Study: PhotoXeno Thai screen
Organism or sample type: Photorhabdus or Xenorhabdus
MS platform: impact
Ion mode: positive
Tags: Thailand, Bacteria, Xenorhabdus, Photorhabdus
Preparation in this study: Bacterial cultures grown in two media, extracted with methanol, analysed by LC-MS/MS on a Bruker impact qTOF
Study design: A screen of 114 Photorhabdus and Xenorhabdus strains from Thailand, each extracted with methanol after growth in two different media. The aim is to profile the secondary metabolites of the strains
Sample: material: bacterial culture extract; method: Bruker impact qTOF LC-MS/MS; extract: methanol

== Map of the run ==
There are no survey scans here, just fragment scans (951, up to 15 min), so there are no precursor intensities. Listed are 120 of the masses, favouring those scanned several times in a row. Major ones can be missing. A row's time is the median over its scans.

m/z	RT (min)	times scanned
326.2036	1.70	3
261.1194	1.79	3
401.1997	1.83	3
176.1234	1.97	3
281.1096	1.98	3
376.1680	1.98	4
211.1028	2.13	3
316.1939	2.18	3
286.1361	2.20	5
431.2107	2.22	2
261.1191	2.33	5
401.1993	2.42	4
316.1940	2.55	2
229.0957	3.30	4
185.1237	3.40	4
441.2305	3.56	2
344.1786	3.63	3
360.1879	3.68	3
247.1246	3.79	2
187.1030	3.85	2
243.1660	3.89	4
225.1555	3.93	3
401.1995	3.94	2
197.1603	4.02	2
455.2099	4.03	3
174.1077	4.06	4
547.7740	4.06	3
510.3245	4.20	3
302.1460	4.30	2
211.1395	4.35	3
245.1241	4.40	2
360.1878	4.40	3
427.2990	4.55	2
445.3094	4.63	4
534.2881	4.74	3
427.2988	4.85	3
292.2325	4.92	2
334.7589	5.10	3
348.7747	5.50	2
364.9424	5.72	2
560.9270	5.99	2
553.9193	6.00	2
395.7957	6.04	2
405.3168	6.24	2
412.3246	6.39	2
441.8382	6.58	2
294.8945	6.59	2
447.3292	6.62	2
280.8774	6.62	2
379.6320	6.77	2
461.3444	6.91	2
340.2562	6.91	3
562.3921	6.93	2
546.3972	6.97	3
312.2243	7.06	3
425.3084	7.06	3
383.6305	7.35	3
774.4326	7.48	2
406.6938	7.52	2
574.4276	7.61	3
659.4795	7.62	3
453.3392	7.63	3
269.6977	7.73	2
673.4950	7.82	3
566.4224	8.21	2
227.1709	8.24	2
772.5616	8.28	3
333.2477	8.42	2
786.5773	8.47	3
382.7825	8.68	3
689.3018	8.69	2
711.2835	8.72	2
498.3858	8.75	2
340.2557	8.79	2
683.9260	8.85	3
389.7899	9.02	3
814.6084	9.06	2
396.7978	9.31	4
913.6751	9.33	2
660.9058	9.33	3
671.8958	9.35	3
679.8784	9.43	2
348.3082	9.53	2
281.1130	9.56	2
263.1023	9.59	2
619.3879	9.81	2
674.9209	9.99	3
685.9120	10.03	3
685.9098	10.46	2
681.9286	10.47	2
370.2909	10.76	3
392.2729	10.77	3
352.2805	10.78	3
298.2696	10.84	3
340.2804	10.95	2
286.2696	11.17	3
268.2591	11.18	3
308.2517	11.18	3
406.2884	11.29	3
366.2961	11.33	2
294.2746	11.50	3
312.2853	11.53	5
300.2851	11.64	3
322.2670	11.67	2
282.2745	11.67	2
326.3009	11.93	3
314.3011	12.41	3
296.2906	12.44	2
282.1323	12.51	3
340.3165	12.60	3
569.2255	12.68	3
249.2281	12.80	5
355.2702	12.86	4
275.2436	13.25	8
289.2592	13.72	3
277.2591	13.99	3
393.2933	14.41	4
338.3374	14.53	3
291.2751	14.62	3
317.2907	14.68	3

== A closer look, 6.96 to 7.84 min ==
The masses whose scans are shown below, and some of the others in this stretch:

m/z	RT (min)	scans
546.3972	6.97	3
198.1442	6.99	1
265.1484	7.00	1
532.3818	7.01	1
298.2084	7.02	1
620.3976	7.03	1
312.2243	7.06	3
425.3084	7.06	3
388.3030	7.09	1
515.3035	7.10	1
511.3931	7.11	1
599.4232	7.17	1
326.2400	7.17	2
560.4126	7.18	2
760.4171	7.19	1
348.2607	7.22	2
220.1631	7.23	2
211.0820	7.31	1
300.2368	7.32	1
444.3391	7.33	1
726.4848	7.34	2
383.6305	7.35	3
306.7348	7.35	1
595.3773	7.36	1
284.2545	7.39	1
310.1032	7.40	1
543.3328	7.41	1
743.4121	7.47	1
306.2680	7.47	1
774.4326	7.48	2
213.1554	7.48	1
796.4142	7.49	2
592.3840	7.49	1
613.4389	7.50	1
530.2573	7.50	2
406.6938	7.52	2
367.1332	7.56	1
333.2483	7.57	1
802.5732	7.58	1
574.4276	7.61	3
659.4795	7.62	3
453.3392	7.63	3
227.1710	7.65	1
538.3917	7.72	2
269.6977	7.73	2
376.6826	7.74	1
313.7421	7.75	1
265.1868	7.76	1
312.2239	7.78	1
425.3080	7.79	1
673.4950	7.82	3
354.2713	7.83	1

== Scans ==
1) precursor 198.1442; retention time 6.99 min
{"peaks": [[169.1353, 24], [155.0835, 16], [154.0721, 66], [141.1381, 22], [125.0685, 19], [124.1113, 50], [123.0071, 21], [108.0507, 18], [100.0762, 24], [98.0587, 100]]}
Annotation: Formula: undetermined. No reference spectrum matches.

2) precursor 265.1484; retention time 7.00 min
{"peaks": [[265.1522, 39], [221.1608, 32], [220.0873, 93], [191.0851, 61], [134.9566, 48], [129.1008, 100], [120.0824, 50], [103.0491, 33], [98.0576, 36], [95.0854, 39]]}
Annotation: Neutral losses: CO2 to 221.1608. Formula: undetermined. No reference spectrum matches.

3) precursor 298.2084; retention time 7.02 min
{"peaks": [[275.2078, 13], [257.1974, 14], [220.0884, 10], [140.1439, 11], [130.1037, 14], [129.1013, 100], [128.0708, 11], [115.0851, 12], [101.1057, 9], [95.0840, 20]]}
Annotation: Low-mass fragments fit 140.1439 C9H18N+, 115.0851 C5H11N2O+, 101.1057 C5H13N2+. Formula: undetermined. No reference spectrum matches.

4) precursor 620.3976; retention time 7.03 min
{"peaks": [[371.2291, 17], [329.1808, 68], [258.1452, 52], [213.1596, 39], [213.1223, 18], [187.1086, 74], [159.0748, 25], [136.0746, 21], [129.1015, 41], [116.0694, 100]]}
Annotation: C32H54N5O7+; most likely C32H53N5O7 as [M+H]+. No structure assigned. This scan alone may not settle the call. Estimated probability 0.93.
Assigned peaks:
  116.0694 C5H10NO2+
  136.0746 C8H10NO+
  159.0748 C6H11N2O3+
  213.1223 C10H17N2O3+
  213.1596 C11H21N2O2+

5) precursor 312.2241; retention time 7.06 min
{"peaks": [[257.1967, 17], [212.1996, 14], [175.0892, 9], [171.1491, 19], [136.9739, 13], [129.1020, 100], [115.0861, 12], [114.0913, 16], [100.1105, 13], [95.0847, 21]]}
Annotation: Low-mass fragments fit 115.0861 C5H11N2O+, 100.1105 C6H14N+. Formula: undetermined. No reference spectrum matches.

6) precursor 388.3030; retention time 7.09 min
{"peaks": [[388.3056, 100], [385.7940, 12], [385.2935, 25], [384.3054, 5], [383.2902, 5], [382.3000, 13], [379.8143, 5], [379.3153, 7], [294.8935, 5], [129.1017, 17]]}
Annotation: Formula: undetermined. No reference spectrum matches.

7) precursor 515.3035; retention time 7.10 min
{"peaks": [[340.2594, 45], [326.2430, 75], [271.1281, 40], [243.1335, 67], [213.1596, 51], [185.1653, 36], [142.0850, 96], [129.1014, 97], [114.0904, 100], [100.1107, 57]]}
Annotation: Low-mass fragments fit 100.1107 C6H14N+. Formula: undetermined. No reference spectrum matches.

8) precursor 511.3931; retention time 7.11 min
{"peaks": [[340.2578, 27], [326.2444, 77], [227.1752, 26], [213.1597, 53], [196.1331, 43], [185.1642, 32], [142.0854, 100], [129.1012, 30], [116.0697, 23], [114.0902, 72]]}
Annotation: Low-mass fragments fit 116.0697 C5H10NO2+. Formula: undetermined. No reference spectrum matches.

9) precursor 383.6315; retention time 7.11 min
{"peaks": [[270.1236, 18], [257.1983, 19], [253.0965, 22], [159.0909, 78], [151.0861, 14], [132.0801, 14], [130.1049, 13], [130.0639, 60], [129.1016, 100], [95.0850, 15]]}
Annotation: Formula: undetermined. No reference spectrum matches.

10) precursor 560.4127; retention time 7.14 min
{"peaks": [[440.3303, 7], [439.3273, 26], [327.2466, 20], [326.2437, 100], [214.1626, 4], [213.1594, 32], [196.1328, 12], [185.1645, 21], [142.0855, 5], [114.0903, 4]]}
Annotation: Tentatively CNC(C(=O)NC(C(=O)N(C)C(C(=O)N(C)C(C(=O)NCCc1ccccc1)C(C)C)C(C)C)C(C)C)C(C)C or a related isomer (C31H53N5O4, [M+H]+). Estimated probability 0.55. Likely class: Carboxylic acids and derivatives.
Assigned peaks:
  142.0855 C7H12NO2+
  185.1645 C10H21N2O+
  196.1328 C11H18NO2+
  213.1594 C11H21N2O2+

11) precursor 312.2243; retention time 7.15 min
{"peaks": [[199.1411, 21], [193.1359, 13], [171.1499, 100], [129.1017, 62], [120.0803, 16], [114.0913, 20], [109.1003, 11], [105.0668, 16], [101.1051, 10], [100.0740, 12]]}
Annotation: Low-mass fragments fit 171.1499 C9H19N2O+, 101.1051 C5H13N2+. Ranked ion formulas (unconfirmed): C16H30N3O3+ 0.08. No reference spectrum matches.

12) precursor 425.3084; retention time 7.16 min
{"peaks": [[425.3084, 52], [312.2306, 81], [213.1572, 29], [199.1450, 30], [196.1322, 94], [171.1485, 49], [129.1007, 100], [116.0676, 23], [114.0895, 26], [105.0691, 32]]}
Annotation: Formula: undetermined. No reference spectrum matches.

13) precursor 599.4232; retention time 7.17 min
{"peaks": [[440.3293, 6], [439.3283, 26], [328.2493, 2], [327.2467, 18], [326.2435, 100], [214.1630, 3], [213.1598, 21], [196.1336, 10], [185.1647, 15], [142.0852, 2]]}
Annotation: Tentatively Rhabdopeptide I, CNC(C(=O)NC(C(=O)N(C)C(C(=O)N(C)C(C(=O)NCCc1c[nH]c2ccccc12)C(C)C)C(C)C)C(C)C)C(C)C or a related isomer (C33H54N6O4, [M+H]+). Estimated probability 0.53. Likely class: Carboxylic acids and derivatives.
Assigned peaks:
  185.1647 C10H21N2O+
  196.1336 C11H18NO2+
  213.1598 C11H21N2O2+

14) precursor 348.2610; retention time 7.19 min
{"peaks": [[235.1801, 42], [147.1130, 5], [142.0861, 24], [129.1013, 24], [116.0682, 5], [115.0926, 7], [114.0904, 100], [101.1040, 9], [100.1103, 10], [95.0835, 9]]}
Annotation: Ion formula probably C20H34N3O2+. Estimated probability 0.63.
Assigned peaks:
  95.0835 C7H11+
  100.1103 C6H14N+
  114.0904 C6H12NO+
  116.0682 C5H10NO2+
  142.0861 C7H12NO2+
  147.1130 C6H15N2O2+
  235.1801 C14H23N2O+

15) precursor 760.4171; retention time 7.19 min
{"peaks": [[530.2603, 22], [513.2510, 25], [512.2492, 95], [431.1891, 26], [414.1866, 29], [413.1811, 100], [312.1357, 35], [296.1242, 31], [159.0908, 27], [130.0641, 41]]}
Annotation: C37H58N7O10+; most likely C37H57N7O10 as [M+H]+. No structure assigned. Estimated probability 0.81.
Assigned peaks:
  130.0641 C9H8N+
  159.0908 C10H11N2+
  530.2603 C26H36N5O7+

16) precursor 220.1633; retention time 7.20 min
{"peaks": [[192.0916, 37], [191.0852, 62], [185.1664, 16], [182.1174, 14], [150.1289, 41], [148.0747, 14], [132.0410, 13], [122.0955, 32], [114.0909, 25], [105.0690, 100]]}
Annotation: Formula: undetermined. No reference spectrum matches.

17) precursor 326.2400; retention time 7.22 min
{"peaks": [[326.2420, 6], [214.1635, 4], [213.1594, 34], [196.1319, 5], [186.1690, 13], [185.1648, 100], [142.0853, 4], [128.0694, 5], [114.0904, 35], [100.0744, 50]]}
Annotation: Ion formula C17H32N3O3+; adduct and structure open. May be an in-source fragment. Estimated probability 0.93.
Assigned peaks:
  100.0744 C5H10NO+
  114.0904 C6H12NO+
  128.0694 C6H10NO2+
  142.0853 C7H12NO2+
  185.1648 C10H21N2O+
  196.1319 C11H18NO2+
  213.1594 C11H21N2O2+
  326.2420 C17H32N3O3+ (precursor)

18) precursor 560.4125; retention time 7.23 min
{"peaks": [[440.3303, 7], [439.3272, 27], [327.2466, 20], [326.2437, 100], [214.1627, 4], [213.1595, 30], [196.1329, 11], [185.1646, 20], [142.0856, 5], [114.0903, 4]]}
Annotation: Tentatively CNC(C(=O)NC(C(=O)N(C)C(C(=O)N(C)C(C(=O)NCCc1ccccc1)C(C)C)C(C)C)C(C)C)C(C)C or a related isomer (C31H53N5O4, [M+H]+). Estimated probability 0.55. Likely class: Carboxylic acids and derivatives.
Assigned peaks:
  142.0856 C7H12NO2+
  185.1646 C10H21N2O+
  196.1329 C11H18NO2+
  213.1595 C11H21N2O2+

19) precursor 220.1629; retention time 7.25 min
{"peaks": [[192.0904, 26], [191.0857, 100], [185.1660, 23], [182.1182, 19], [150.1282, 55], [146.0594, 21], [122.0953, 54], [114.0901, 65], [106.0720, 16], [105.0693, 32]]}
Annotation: Formula: undetermined. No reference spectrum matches.

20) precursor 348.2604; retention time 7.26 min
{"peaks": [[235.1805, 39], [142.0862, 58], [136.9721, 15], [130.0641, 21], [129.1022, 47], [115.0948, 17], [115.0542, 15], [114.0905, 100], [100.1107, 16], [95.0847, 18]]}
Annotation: Low-mass fragments fit 100.1107 C6H14N+. Ranked ion formulas (unconfirmed): C20H34N3O2+ 0.16. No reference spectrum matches.

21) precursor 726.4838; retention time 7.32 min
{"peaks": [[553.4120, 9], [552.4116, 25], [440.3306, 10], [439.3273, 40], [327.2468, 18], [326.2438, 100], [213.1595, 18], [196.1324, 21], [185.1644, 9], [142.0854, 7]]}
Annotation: C39H64N7O6+; most likely C39H63N7O6 as [M+H]+. No structure assigned. Estimated probability 0.81.
Assigned peaks:
  142.0854 C7H12NO2+
  185.1644 C10H21N2O+
  196.1324 C11H18NO2+
  213.1595 C11H21N2O2+
Candidates for C39H63N7O6 [M+H]+, with the chance of each:
  CNC(C(=O)NC(C(=O)N(C)C(C(=O)N(C)C(C(=O)N(C)C(C(=O)NCC(=O)c1c[nH]c2ccccc12)C(C)C)C(C)C)C(C)C)C(C)C)C(C)C (in silico): 0.15
  CC(C)C(N)C(=O)N(C)C(C(=O)N(C)C(C(=O)N(C)C(C(=O)N(C)C(C(=O)NCC(=O)c1c[nH]c2ccccc12)C(C)C)C(C)C)C(C)C)C(C)C (in silico): 0.03
  something else: 0.82

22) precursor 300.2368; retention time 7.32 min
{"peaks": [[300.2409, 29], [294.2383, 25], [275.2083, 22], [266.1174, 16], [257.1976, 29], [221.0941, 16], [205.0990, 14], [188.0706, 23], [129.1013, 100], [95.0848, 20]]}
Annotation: Formula: undetermined. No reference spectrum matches.

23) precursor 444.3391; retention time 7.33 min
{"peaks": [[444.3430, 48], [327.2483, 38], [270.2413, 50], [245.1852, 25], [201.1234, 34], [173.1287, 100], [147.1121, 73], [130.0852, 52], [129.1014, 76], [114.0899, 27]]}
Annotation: Ranked ion formulas (unconfirmed): C23H46N3O5+ 0.16. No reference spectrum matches.

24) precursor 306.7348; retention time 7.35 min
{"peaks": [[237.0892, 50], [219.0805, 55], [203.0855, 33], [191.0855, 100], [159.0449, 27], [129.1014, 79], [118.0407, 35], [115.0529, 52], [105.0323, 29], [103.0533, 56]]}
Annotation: Formula: undetermined. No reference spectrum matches.

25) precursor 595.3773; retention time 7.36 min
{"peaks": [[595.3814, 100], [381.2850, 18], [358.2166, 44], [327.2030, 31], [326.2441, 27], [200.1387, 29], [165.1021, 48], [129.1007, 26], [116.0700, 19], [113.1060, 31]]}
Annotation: Low-mass fragments fit 116.0700 C5H10NO2+, 113.1060 C6H13N2+. Formula: undetermined. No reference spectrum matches.

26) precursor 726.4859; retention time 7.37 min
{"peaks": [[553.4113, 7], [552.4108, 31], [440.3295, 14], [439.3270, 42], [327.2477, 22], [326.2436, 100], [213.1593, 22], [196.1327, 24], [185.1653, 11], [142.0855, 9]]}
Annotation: C39H64N7O6+; most likely C39H63N7O6 as [M+H]+. No structure assigned. Estimated probability 0.81.
Assigned peaks:
  142.0855 C7H12NO2+
  185.1653 C10H21N2O+
  196.1327 C11H18NO2+
  213.1593 C11H21N2O2+
Candidates for C39H63N7O6 [M+H]+, with the chance of each:
  CNC(C(=O)NC(C(=O)N(C)C(C(=O)N(C)C(C(=O)N(C)C(C(=O)NCC(=O)c1c[nH]c2ccccc12)C(C)C)C(C)C)C(C)C)C(C)C)C(C)C (in silico): 0.15
  CC(C)C(N)C(=O)N(C)C(C(=O)N(C)C(C(=O)N(C)C(C(=O)N(C)C(C(=O)NCC(=O)c1c[nH]c2ccccc12)C(C)C)C(C)C)C(C)C)C(C)C (in silico): 0.03
  something else: 0.82

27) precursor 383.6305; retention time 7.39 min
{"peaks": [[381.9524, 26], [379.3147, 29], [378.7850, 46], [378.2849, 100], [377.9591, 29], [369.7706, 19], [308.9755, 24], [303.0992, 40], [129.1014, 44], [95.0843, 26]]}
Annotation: Formula: undetermined. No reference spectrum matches.

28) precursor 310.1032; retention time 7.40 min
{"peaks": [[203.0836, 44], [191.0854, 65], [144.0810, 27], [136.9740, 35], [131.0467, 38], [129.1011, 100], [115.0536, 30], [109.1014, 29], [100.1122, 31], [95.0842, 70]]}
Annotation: Low-mass fragments fit 109.1014 C8H13+, 100.1122 C6H14N+. Ranked ion formulas (unconfirmed): C10H20N3O6S+ 0.10. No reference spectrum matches.

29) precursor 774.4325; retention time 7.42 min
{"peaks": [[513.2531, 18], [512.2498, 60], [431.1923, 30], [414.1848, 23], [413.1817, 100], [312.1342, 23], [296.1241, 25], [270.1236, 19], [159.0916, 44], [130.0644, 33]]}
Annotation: C38H60N7O10+; most likely C38H59N7O10 as [M+H]+. No structure assigned. Estimated probability 0.80.
Assigned peaks:
  130.0644 C9H8N+
  159.0916 C10H11N2+

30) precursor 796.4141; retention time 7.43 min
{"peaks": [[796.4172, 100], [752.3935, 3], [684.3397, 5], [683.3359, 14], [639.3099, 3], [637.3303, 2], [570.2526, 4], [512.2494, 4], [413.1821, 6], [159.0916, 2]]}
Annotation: Appears at about the same time as scan 29, and the two masses fit one molecule, C38H59N7O10, as [M+H]+ there and [M+Na]+ here. The ion is then C38H59N7NaO10+.
Assigned peaks:
  159.0916 C10H11N2+
  796.4172 C38H59N7NaO10+ (precursor)

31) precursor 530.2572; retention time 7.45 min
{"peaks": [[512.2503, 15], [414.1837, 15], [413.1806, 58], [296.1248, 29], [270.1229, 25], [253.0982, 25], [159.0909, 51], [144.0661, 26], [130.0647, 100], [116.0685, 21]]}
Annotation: Neutral losses: H2O to 512.2503. Low-mass fragments fit 116.0685 C5H10NO2+. Formula: undetermined. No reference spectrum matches.

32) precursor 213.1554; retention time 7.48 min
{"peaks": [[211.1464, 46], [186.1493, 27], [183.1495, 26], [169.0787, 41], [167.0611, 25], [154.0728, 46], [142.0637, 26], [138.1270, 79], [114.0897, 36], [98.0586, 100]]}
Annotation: Formula: undetermined. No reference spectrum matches.

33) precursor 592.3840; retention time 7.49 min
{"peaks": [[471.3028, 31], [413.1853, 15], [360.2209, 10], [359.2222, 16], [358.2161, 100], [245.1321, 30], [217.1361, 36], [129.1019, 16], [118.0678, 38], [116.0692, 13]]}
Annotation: C31H54N5O4S+; most likely C31H53N5O4S as [M+H]+. No structure assigned. Estimated probability 0.94. Likely class: Carboxylic acids and derivatives.
Assigned peaks:
  116.0692 C5H10NO2+
  118.0678 C5H12NS+
  217.1361 C10H21N2OS+
Candidates for C31H53N5O4S [M+H]+, with the chance of each:
  CSCCC(C(=O)N(C)C(C(=O)N(C)C(C(=O)NCCc1ccccc1)C(C)C)C(C)C)N(C)C(=O)C(N)C(C)C: 0.10
  something else: 0.90

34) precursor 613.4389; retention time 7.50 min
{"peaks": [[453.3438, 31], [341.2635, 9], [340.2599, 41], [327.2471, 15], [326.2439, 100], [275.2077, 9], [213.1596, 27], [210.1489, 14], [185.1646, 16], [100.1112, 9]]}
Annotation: Tentatively CNC(C(=O)N(C)C(C(=O)N(C)C(C(=O)N(C)C(C(=O)NCCc1c[nH]c2ccccc12)C(C)C)C(C)C)C(C)C)C(C)C or a related isomer (C34H56N6O4, [M+H]+). Estimated probability 0.51. Likely class: Carboxylic acids and derivatives.
Assigned peaks:
  100.1112 C6H14N+
  185.1646 C10H21N2O+
  210.1489 C12H20NO2+
  213.1596 C11H21N2O2+

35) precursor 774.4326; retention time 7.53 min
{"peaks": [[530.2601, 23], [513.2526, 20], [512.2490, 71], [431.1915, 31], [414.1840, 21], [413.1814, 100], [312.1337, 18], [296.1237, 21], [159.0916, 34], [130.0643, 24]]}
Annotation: C38H60N7O10+; most likely C38H59N7O10 as [M+H]+. No structure assigned. Estimated probability 0.80.
Assigned peaks:
  130.0643 C9H8N+
  159.0916 C10H11N2+

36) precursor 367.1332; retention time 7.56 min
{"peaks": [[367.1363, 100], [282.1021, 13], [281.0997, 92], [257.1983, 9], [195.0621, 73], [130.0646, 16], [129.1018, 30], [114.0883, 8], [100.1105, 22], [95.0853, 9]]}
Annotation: Low-mass fragments fit 100.1105 C6H14N+. Formula: undetermined. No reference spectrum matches.

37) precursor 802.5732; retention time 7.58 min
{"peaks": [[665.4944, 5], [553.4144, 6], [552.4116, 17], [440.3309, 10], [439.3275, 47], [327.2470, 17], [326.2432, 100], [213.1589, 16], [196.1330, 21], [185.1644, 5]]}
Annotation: Ion formula probably C43H76N7O7+. Estimated probability 0.70. Likely class: Carboxylic acids and derivatives.
Assigned peaks:
  185.1644 C10H21N2O+
  196.1330 C11H18NO2+
  213.1589 C11H21N2O2+

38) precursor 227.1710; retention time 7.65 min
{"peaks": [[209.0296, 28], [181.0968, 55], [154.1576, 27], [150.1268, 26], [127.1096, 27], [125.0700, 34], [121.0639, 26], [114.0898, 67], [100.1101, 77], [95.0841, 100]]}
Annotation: Ion formula probably C12H23N2O2+. This spectrum alone may not be enough to confirm it. Much of the strong signal is not assigned to this ion.

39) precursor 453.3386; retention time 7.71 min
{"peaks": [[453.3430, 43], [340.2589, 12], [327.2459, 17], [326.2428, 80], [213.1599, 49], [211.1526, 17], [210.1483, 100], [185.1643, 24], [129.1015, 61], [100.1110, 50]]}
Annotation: Ion formula probably C24H45N4O4+. Estimated probability 0.55.
Assigned peaks:
  100.1110 C6H14N+
  185.1643 C10H21N2O+
  210.1483 C12H20NO2+
  213.1599 C11H21N2O2+
  453.3430 C24H45N4O4+ (precursor)

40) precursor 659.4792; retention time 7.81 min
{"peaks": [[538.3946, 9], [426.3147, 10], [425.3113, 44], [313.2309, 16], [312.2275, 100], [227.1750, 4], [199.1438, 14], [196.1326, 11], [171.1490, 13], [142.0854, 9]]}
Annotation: C36H63N6O5+; most likely C36H62N6O5 as [M+H]+. No structure assigned. Estimated probability 0.99. Likely class: Carboxylic acids and derivatives.
Assigned peaks:
  142.0854 C7H12NO2+
  171.1490 C9H19N2O+
  196.1326 C11H18NO2+
  199.1438 C10H19N2O2+
Candidates for C36H62N6O5 [M+H]+, with the chance of each:
  CC(C)C(N)C(=O)NC(C(=O)N(C)C(C(=O)N(C)C(C(=O)N(C)C(C(=O)NCCc1ccccc1)C(C)C)C(C)C)C(C)C)C(C)C (in silico): 0.08
  Rhabdopeptide L, CNC(C(=O)NC(C(=O)NC(C(=O)N(C)C(C(=O)N(C)C(C(=O)NCCc1ccccc1)C(C)C)C(C)C)C(C)C)C(C)C)C(C)C: 0.05
  something else: 0.87

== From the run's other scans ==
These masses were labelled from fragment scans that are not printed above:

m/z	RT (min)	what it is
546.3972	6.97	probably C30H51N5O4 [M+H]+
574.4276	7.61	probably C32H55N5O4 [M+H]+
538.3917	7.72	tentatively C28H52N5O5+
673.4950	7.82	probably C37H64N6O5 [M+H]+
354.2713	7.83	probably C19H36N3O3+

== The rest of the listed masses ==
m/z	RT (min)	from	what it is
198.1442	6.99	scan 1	unlabelled
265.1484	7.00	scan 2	unlabelled
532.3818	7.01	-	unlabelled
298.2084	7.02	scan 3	unlabelled
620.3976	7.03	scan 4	probably C32H53N5O7 [M+H]+
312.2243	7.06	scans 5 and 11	unlabelled
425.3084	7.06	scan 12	unlabelled
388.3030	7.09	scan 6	unlabelled
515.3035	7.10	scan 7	unlabelled
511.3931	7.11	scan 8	unlabelled
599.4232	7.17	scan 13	tentatively Rhabdopeptide I or an isomer, C33H54N6O4 [M+H]+
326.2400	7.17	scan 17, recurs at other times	probably C17H32N3O3+ (perhaps background, or a peak's tail)
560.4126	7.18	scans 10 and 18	tentatively CNC(C(=O)NC(C(=O)N(C)C(C(=O)N(C)C(C(=O)NCCc1ccccc1)C(C)C)C(C)C)C(C)C)C(C)C or an isomer, C31H53N5O4 [M+H]+
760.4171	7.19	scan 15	probably C37H57N7O10 [M+H]+
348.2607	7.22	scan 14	tentatively C20H34N3O2+
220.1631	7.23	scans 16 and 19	unlabelled
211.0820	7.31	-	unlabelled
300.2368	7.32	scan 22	unlabelled
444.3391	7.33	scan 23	unlabelled
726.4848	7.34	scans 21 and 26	probably C39H63N7O6 [M+H]+
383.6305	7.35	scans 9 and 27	unlabelled
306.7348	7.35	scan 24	unlabelled
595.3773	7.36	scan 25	unlabelled
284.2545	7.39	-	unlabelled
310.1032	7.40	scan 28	unlabelled
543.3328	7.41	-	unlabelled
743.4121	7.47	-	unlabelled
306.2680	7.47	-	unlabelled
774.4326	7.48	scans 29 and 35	probably C38H59N7O10 [M+H]+
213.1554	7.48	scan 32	unlabelled
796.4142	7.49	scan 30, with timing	probably [M+Na]+ of the molecule that gives 774.4326 (C38H59N7O10)
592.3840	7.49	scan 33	probably C31H53N5O4S [M+H]+
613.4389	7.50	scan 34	tentatively CNC(C(=O)N(C)C(C(=O)N(C)C(C(=O)N(C)C(C(=O)NCCc1c[nH]c2ccccc12)C(C)C)C(C)C)C(C)C)C(C)C or an isomer, C34H56N6O4 [M+H]+
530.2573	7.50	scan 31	unlabelled
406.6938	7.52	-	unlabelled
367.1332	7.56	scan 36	unlabelled
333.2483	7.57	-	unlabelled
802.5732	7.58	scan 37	tentatively C43H76N7O7+
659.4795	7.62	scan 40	probably C36H62N6O5 [M+H]+
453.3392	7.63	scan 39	tentatively C24H45N4O4+
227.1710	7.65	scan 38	tentatively C12H23N2O2+ (the spectrum may be mixed)
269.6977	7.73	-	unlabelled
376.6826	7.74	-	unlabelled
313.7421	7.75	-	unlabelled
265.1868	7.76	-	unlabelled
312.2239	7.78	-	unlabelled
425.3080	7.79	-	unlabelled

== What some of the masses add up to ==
- At 7.48 min, 2 masses probably come from one molecule, C38H59N7O10: 774.4326 [M+H]+ and 796.4142 [M+Na]+.